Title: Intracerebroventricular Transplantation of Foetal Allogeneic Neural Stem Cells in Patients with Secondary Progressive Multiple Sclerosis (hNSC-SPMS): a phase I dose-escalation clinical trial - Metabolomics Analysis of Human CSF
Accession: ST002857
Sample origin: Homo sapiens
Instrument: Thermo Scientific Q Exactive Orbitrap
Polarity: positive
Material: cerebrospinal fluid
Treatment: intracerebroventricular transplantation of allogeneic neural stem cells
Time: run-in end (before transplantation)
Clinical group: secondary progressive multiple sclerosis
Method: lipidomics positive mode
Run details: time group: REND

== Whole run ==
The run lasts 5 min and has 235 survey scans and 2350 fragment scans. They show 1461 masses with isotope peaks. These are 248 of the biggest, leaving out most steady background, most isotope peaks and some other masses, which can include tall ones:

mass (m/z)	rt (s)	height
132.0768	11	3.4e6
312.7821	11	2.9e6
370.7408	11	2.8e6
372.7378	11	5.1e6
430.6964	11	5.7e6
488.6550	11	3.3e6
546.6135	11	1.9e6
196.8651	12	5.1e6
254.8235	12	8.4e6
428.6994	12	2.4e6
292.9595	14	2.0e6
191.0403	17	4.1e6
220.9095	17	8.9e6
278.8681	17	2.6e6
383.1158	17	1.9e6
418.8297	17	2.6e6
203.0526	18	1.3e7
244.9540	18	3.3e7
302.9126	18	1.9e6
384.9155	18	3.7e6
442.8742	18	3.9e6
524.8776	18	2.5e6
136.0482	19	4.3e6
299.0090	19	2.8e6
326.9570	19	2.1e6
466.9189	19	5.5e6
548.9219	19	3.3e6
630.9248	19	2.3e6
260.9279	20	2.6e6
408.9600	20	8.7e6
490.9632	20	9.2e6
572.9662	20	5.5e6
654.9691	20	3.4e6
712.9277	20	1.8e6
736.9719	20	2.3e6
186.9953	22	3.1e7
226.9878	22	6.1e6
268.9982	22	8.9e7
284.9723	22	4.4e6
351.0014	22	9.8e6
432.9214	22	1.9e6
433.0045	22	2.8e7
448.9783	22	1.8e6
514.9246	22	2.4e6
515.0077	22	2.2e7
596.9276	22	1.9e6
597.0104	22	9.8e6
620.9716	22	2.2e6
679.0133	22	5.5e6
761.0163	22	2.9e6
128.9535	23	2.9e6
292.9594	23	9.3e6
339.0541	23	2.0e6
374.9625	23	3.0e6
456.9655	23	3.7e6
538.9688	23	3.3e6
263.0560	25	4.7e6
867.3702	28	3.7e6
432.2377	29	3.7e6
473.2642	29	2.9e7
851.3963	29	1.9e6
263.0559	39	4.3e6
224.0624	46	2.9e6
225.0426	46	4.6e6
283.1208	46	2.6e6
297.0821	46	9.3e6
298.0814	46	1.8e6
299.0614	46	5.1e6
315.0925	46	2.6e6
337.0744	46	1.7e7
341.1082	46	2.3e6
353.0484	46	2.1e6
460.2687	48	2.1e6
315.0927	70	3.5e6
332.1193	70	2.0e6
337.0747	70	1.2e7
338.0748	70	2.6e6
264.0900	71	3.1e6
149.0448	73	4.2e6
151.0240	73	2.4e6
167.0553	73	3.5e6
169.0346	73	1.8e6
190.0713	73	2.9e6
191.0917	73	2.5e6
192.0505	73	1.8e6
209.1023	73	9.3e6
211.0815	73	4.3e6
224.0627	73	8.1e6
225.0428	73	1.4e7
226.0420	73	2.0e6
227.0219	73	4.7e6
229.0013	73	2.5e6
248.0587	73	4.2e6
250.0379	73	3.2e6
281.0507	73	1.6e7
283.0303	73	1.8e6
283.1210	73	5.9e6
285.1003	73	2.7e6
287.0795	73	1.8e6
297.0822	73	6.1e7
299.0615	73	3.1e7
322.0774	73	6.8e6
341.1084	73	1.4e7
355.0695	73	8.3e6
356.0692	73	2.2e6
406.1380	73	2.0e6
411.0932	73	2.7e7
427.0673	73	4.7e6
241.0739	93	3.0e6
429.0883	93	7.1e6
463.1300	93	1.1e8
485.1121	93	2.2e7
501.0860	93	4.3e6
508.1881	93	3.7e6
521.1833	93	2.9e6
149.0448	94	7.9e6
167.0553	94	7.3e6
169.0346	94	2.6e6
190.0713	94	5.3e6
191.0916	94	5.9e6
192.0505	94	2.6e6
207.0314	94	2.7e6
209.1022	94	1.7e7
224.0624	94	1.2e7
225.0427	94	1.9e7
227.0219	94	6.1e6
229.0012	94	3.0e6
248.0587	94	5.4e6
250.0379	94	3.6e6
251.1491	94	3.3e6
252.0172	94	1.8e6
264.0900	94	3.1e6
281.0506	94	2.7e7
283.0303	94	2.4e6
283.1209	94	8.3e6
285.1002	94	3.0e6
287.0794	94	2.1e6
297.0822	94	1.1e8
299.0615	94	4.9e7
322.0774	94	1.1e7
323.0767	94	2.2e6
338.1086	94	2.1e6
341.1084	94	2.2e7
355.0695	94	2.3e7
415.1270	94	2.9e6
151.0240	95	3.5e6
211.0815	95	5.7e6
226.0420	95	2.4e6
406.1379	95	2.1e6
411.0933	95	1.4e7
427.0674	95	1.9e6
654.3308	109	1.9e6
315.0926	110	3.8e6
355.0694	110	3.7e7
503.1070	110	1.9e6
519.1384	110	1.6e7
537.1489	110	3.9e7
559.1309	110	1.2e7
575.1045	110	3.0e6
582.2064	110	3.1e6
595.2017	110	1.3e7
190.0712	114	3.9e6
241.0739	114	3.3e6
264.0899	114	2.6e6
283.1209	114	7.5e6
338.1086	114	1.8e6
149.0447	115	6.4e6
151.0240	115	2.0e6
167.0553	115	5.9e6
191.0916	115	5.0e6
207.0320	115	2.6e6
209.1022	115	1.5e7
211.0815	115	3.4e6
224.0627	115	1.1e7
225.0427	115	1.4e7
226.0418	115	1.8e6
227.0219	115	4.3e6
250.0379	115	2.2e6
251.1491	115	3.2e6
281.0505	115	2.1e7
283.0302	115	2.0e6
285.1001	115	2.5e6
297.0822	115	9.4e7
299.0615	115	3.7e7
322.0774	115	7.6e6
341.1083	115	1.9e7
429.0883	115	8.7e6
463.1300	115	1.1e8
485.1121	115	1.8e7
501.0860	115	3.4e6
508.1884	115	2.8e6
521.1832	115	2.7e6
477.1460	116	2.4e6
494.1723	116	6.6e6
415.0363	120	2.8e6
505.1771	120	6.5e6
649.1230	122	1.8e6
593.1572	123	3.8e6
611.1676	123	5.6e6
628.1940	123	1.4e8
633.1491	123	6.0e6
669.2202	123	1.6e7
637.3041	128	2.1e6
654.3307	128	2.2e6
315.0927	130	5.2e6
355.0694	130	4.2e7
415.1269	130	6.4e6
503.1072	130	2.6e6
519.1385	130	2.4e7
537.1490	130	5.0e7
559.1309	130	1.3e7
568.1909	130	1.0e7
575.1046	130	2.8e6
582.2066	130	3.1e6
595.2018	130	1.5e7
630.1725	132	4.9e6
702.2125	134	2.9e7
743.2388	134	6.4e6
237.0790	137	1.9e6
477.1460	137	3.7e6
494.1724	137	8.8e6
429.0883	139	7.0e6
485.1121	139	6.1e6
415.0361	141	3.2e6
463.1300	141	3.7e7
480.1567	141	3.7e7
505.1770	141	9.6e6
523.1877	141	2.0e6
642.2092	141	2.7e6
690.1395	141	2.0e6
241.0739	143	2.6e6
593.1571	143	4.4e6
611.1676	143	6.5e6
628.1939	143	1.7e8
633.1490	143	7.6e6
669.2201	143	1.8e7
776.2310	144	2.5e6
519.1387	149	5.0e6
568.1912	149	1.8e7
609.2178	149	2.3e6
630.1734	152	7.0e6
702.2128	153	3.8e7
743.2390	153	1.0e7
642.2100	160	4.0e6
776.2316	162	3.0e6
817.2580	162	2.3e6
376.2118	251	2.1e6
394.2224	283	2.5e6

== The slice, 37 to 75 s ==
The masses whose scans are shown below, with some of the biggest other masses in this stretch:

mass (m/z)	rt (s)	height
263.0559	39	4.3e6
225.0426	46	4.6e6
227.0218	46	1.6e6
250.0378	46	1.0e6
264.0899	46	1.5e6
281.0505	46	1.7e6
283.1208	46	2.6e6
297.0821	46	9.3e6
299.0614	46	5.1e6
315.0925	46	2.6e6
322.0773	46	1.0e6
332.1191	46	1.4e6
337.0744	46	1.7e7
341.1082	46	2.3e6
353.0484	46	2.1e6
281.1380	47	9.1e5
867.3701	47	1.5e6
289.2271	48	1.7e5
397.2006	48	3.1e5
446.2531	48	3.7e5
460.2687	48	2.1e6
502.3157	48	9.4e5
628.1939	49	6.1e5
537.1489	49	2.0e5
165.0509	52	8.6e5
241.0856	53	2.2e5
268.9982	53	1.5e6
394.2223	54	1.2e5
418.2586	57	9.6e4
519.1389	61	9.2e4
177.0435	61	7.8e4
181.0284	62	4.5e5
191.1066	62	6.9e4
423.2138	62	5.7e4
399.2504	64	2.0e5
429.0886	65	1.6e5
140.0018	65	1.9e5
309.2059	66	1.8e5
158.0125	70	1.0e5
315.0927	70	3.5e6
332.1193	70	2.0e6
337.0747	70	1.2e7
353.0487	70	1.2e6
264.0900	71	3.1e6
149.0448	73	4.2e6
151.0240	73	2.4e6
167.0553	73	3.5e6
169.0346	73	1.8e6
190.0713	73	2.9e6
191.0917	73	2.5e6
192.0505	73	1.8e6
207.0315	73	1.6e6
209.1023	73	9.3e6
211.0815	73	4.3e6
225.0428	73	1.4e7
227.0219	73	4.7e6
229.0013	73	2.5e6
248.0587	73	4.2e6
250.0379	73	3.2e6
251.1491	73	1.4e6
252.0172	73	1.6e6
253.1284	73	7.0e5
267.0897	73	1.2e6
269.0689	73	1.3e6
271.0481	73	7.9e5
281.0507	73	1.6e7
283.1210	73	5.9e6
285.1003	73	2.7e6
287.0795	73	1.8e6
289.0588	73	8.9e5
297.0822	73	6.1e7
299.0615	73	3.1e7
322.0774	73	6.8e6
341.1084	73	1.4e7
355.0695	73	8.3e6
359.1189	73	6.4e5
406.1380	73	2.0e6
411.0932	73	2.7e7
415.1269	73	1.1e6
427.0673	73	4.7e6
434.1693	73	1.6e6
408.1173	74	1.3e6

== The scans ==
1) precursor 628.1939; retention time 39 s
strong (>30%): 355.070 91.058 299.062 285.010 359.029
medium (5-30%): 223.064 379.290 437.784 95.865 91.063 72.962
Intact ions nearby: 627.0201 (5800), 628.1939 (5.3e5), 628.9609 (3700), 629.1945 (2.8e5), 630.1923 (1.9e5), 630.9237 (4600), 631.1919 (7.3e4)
Reads as siloxane background ion. Confidence 0.95.

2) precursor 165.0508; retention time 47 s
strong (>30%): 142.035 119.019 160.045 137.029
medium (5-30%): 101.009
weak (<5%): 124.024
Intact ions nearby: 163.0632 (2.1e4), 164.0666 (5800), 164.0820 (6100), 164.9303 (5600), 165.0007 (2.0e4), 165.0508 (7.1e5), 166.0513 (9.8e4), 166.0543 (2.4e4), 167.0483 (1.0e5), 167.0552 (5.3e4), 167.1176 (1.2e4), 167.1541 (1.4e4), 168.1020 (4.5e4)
Reads as magnesium adduct ion (MgC6H9N2O2+). Confidence 0.94.

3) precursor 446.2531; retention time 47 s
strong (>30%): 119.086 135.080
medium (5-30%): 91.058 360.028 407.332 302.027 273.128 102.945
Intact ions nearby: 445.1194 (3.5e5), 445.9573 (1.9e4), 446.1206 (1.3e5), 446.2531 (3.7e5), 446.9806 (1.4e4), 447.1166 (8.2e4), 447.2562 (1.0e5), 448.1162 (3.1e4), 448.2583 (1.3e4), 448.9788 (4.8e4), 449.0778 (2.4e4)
Best ion formula, uncertain: C24H33N5NaO2+. Confidence 0.53.
Peak assignments:
  119.086: C9H11+
  135.080: C9H11O+
  273.128: C20H17O+

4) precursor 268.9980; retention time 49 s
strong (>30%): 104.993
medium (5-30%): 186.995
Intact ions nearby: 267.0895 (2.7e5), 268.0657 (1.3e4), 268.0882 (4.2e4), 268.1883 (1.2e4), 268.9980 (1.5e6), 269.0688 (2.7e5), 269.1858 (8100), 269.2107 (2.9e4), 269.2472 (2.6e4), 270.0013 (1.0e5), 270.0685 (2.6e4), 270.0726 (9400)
Reads as salt cluster ion (C6H9O6Na4+). A better scan would help confirm this. Confidence 0.95.

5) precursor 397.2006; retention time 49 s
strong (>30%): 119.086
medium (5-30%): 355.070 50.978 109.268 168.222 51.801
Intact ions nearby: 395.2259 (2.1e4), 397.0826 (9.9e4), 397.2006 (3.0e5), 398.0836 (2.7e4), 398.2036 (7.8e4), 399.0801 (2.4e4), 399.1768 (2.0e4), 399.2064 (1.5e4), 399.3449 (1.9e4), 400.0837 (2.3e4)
Best ion formula, uncertain: C24H29O5+. Confidence 0.52.
Peak assignments:
  119.086: C9H11+

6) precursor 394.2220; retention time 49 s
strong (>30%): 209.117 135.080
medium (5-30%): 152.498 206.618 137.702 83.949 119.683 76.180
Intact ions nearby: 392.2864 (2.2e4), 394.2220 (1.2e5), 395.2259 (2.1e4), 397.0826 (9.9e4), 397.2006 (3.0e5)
[M+NH4]+ of C21H28O6, probably Bisphenol A bis(2,3-dihydroxypropyl) ether, CC(C)(c1ccc(OCC(O)CO)cc1)c1ccc(OCC(O)CO)cc1.

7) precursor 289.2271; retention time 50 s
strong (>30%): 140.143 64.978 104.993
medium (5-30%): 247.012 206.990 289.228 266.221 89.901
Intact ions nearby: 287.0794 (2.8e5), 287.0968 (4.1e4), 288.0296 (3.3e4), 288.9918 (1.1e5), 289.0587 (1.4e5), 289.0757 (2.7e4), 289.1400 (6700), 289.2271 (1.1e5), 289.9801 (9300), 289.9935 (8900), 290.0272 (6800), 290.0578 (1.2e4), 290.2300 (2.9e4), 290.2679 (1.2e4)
Tentatively Bupivacaine, CCCCN1CCCCC1C(=O)Nc1c(C)cccc1C (C18H28N2O, [M+H]+). Some main peaks are unassigned, so the spectrum may be mixed. The spectrum may be mixed.

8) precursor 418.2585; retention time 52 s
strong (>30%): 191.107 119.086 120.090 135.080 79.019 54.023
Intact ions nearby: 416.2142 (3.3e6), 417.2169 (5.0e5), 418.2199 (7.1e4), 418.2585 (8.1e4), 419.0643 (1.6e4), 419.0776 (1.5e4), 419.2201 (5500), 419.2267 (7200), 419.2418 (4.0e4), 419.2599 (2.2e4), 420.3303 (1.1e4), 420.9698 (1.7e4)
Best ion formula, uncertain: C24H36NO5+. Confidence 0.61.
Peak assignments:
  79.019: C5H3O+
  119.086: C9H11+
  135.080: C9H11O+
  191.107: C12H15O2+

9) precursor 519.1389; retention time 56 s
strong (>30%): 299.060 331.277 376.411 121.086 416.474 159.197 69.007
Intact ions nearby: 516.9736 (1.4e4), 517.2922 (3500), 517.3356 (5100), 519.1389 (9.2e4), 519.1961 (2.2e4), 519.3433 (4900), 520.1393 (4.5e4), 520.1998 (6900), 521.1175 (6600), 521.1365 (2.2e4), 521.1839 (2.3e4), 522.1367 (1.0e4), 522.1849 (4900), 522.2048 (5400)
Reads as siloxane background ion. A better scan would help confirm this. Confidence 0.93.

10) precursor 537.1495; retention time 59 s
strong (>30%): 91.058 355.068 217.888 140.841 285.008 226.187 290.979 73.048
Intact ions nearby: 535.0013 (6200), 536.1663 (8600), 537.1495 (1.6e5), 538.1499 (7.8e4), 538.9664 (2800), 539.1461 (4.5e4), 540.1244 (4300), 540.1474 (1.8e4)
Reads as siloxane background ion. A better scan would help confirm this. Confidence 0.93.

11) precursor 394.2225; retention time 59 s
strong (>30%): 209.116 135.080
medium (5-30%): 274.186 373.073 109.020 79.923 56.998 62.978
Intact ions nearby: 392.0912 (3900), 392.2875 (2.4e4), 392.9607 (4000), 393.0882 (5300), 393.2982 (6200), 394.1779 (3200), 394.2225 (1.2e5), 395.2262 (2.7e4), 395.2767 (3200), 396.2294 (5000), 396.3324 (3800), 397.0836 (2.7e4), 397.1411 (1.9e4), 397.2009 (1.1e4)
Best ion formula, uncertain: C21H32NO6+.

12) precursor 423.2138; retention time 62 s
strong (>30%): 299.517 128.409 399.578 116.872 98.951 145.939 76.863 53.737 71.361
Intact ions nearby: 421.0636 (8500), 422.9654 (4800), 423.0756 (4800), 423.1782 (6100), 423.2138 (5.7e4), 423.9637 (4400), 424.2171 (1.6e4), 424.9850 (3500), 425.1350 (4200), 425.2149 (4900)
Best ion formula, uncertain: C24H32NaO5+. Another ion of the same compound would help confirm this. Some main peaks are unassigned, so the spectrum may be mixed.

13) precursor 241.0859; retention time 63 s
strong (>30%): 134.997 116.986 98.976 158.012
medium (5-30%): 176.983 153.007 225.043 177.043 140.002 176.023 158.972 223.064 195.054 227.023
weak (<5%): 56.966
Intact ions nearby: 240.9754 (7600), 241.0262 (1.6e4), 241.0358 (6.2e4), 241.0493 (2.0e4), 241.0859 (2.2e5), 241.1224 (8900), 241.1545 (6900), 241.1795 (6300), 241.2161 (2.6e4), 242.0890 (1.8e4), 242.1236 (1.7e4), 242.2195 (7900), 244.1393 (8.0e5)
Reads as calcium adduct ion (CaC9H17N2O3+). Confidence 0.76.

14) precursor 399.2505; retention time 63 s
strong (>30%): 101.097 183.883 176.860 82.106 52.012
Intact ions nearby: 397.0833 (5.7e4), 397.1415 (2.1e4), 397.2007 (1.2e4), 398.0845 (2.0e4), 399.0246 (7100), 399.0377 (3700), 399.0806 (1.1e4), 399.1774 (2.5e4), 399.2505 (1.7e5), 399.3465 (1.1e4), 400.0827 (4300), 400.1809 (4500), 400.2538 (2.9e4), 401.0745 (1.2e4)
[M+H]+ of C18H39O7P; a weak lead is Tri(butoxyethyl)phosphate, CCCCOCCOP(=O)(OCCOCCCC)OCCOCCCC or something close to it. Some main peaks are unassigned, so the spectrum may be mixed.

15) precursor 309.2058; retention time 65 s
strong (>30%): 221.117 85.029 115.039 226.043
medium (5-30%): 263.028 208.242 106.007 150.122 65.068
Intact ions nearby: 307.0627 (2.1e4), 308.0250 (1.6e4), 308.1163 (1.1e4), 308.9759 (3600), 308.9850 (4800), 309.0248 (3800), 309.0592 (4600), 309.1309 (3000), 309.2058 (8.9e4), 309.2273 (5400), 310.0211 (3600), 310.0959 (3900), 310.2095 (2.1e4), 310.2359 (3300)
Best ion formula, uncertain: C18H29O4+. A better scan would help confirm this.

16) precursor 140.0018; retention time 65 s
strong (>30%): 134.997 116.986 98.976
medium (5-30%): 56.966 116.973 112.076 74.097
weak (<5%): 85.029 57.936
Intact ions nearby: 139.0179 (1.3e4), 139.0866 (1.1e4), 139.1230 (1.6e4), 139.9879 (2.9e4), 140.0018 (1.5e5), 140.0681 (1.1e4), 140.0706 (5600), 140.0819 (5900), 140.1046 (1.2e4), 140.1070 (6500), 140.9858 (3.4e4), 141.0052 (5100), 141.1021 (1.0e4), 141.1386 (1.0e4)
Reads as inorganic or metal-containing ion. Confidence 0.80.

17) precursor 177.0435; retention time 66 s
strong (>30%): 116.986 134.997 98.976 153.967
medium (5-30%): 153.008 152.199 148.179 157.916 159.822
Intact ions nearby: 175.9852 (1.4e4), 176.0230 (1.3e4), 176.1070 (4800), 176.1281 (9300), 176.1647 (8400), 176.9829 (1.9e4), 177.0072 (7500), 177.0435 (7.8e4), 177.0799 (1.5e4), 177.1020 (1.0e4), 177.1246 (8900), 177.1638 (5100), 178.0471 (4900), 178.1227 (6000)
Reads as calcium adduct ion (CaC5H13O4+). Confidence 0.96. The spectrum may be mixed.

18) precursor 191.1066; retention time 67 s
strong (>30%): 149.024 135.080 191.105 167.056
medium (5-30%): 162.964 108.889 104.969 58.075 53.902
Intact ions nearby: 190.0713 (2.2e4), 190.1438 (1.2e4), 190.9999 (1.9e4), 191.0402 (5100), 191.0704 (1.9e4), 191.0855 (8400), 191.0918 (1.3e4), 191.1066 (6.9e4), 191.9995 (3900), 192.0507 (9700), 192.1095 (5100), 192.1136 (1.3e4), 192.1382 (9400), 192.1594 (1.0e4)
Composition C12H15O2+; not identified further. Another ion of the same compound would help confirm this. Some main peaks are unassigned, so the spectrum may be mixed. The spectrum may be mixed.

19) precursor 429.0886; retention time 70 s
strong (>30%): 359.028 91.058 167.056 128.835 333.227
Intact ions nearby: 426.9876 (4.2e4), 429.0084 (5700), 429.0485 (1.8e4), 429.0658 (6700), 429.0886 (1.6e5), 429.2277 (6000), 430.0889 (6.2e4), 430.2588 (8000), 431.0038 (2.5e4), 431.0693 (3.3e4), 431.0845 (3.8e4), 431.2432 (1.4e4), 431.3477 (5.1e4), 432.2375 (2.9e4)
Reads as siloxane background ion. A better scan would help confirm this. Confidence 0.93.

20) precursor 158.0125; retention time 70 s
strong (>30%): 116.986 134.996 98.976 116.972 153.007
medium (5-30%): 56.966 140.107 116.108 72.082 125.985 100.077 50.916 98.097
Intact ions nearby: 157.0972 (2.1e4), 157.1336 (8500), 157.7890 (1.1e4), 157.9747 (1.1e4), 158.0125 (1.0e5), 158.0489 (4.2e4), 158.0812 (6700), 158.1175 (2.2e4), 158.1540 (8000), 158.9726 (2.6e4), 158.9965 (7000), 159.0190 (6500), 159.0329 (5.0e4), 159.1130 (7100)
Reads as inorganic or metal-containing ion. Confidence 0.80. The spectrum may be mixed.

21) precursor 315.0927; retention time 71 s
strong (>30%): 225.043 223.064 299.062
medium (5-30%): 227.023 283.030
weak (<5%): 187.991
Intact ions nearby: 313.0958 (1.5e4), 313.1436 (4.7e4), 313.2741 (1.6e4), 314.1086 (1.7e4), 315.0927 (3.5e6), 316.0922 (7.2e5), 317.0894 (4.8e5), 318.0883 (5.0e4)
Reads as siloxane background ion. Confidence 0.95.

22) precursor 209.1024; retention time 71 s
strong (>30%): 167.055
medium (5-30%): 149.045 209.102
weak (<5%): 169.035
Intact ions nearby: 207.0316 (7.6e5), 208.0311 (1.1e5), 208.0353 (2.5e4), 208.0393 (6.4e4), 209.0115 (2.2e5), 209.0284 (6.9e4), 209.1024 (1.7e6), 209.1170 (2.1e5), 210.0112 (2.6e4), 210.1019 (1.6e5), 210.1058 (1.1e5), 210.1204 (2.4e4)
Best ion formula, uncertain: C8H17O6+. Confidence 0.56.
Peak assignments:
  149.045: C5H9O5+ loss of C3H8O
  167.055: C5H11O6+ loss of C3H6
  209.102: precursor
Structure candidates for C8H16O6 [M+H]+, most likely first:
  19% propan-2-yl (2S,3R,4R)-2,3,4,5-tetrahydroxypentanoate, CC(C)OC(=O)C(O)C(O)C(O)CO
  81% something else

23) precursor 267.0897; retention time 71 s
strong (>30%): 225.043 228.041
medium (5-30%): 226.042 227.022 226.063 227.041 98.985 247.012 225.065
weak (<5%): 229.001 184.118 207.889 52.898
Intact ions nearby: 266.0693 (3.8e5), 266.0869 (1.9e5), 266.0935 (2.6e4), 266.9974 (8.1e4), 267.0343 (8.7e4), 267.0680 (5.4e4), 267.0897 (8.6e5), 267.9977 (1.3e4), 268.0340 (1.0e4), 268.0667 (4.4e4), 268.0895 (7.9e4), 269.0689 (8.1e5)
Reads as siloxane background ion. Confidence 0.95.

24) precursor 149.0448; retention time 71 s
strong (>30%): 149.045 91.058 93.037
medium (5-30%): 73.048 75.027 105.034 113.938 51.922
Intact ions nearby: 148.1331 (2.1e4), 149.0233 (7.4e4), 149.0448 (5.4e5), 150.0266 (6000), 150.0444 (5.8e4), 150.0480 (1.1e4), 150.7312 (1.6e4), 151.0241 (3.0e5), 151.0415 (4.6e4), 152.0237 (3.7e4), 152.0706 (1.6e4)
Elutes with scan 22, which has this ion among its fragments, so it may be a piece formed before the scan. Without that clue: Best ion formula, uncertain: C5H9O5+. Another ion of the same compound would help confirm this.

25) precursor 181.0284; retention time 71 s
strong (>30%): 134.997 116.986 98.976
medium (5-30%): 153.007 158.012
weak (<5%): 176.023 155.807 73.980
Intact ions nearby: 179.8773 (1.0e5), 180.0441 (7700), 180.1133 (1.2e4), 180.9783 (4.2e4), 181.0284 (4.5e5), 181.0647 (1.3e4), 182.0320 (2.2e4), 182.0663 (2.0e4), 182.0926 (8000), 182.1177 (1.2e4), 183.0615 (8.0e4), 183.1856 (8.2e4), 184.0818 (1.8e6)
Reads as calcium adduct ion (CaC6H9N2O2+). Confidence 0.89.

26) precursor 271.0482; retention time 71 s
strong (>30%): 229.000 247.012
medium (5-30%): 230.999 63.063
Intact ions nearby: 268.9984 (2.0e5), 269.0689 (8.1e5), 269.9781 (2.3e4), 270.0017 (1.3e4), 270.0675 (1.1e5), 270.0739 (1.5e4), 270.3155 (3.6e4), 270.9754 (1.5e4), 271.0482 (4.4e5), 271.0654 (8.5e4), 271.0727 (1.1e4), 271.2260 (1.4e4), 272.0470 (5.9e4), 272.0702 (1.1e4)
Best ion formula, uncertain: C11H12ClN2O4+. Another ion of the same compound would help confirm this. Some main peaks are unassigned, so the spectrum may be mixed.

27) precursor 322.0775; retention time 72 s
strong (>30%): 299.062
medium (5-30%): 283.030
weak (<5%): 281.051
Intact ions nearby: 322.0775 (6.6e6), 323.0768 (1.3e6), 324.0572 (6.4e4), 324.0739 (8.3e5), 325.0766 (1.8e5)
Reads as siloxane background ion. Confidence 0.95.

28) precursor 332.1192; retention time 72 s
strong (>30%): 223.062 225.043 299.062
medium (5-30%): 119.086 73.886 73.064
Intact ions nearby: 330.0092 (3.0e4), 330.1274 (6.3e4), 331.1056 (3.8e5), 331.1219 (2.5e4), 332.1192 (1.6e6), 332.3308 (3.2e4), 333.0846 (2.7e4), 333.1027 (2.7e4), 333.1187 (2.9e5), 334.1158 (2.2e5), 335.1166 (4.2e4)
Reads as siloxane background ion. Confidence 0.95.

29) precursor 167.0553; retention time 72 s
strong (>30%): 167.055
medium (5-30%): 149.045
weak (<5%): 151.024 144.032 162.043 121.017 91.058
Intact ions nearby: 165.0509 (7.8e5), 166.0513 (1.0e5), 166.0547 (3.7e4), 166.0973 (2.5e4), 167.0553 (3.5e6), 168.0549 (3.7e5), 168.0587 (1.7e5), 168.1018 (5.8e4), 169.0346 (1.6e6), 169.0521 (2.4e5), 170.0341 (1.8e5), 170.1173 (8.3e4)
Elutes with scan 22, which has this ion among its fragments, so it may be a piece formed before the scan. From this scan alone: Tentatively Xylonic acid, O=C(O)C(O)C(O)C(O)CO (C5H10O6, [M+H]+). Confidence 0.69.
Peak assignments:
  149.045: C5H9O5+ loss of H2O
  151.024: C4H7O6+ loss of CH4
  167.055: precursor
Structure candidates for C5H10O6 [M+H]+, most likely first:
  69% Xylonic acid, O=C(O)C(O)C(O)C(O)CO
  31% something else

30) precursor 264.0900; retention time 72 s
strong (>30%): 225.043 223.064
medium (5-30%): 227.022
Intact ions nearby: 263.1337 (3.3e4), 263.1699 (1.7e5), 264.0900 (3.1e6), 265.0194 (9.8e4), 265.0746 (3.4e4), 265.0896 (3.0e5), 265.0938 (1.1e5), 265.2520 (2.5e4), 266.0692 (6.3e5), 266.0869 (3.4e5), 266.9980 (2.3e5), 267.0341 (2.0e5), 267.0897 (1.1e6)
Reads as siloxane background ion. Confidence 0.95.

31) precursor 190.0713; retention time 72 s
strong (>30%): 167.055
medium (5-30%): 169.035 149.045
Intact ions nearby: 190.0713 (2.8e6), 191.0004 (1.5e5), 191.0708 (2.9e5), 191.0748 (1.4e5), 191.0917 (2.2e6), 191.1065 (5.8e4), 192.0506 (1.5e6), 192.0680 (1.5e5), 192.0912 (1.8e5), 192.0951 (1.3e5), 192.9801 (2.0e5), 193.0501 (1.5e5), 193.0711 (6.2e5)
Reads as siloxane background ion. Confidence 0.95.

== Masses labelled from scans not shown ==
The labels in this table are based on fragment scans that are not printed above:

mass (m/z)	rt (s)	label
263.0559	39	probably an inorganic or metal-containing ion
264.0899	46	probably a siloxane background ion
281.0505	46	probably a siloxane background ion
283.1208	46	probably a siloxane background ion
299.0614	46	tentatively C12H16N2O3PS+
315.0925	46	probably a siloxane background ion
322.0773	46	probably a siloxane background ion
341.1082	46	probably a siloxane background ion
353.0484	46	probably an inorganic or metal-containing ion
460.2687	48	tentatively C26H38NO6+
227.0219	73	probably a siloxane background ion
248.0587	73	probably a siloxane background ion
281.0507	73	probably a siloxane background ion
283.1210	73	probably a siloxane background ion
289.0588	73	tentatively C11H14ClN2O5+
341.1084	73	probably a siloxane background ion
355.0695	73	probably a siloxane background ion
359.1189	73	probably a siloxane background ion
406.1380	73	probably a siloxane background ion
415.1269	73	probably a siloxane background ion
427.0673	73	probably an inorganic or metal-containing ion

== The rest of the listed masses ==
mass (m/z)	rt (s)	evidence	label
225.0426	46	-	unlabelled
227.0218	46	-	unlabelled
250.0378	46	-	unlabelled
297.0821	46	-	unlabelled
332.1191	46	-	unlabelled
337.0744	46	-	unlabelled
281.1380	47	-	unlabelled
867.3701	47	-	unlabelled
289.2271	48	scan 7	tentatively Bupivacaine, C18H28N2O [M+H]+ (the spectrum may be mixed)
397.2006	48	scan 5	tentatively C24H29O5+
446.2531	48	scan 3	tentatively C24H33N5NaO2+
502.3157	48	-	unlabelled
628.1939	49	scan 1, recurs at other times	probably a siloxane background ion (perhaps background, or a peak's tail)
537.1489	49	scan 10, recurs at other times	probably a siloxane background ion (perhaps background, or a peak's tail)
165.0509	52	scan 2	probably a magnesium adduct ion
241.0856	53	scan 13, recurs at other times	probably a calcium adduct ion (perhaps background, or a peak's tail)
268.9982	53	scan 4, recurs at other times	probably a salt cluster ion (perhaps background, or a peak's tail)
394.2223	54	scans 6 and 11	likely Bisphenol A bis(2,3-dihydroxypropyl) ether, C21H28O6 [M+NH4]+, usually a lab contaminant
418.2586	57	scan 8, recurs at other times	tentatively C24H36NO5+ (perhaps background, or a peak's tail)
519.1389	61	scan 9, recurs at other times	probably a siloxane background ion (perhaps background, or a peak's tail)
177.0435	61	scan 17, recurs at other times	probably a calcium adduct ion (perhaps background, or a peak's tail)
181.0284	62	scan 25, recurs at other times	probably a calcium adduct ion (perhaps background, or a peak's tail)
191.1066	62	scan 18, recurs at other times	probably C12H15O2+ (the spectrum may be mixed) (perhaps background, or a peak's tail)
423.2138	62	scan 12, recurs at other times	tentatively C24H32NaO5+ (the spectrum may be mixed) (perhaps background, or a peak's tail)
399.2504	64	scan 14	tentatively Tri(butoxyethyl)phosphate or an isomer, C18H39O7P [M+H]+ (the spectrum may be mixed), usually a lab contaminant
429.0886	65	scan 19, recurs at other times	probably a siloxane background ion (perhaps background, or a peak's tail)
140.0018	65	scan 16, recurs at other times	probably an inorganic or metal-containing ion (perhaps background, or a peak's tail)
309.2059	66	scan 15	tentatively C18H29O4+
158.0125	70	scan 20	probably an inorganic or metal-containing ion
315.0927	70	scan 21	probably a siloxane background ion
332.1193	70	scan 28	probably a siloxane background ion
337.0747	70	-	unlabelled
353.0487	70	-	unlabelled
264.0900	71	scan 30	probably a siloxane background ion
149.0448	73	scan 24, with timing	probably [M+H-H2O]+ of the molecule that gives 167.0553 (tentatively Xylonic acid)
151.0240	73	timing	probably an in-source fragment of the molecule that gives 167.0553 (tentatively Xylonic acid)
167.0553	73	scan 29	tentatively Xylonic acid, C5H10O6 [M+H]+
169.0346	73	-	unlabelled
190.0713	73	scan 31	probably a siloxane background ion
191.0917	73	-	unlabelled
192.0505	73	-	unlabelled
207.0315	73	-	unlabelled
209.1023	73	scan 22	tentatively C8H17O6+
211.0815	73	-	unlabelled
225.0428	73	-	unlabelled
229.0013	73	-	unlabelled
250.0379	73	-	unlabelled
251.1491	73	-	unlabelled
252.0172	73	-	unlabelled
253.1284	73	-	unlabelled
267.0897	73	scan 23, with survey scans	probably an isotope peak of 264.0900
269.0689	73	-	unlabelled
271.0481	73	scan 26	tentatively C11H12ClN2O4+ (the spectrum may be mixed)
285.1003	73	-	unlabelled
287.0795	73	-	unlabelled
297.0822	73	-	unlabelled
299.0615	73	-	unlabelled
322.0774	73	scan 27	probably a siloxane background ion
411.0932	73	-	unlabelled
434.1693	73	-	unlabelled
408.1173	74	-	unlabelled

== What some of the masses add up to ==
- At 73 s, 3 masses probably come from one molecule, tentatively Xylonic acid (C5H10O6): 167.0553 [M+H]+, 149.0448 [M+H-H2O]+ and 151.0240 fragment.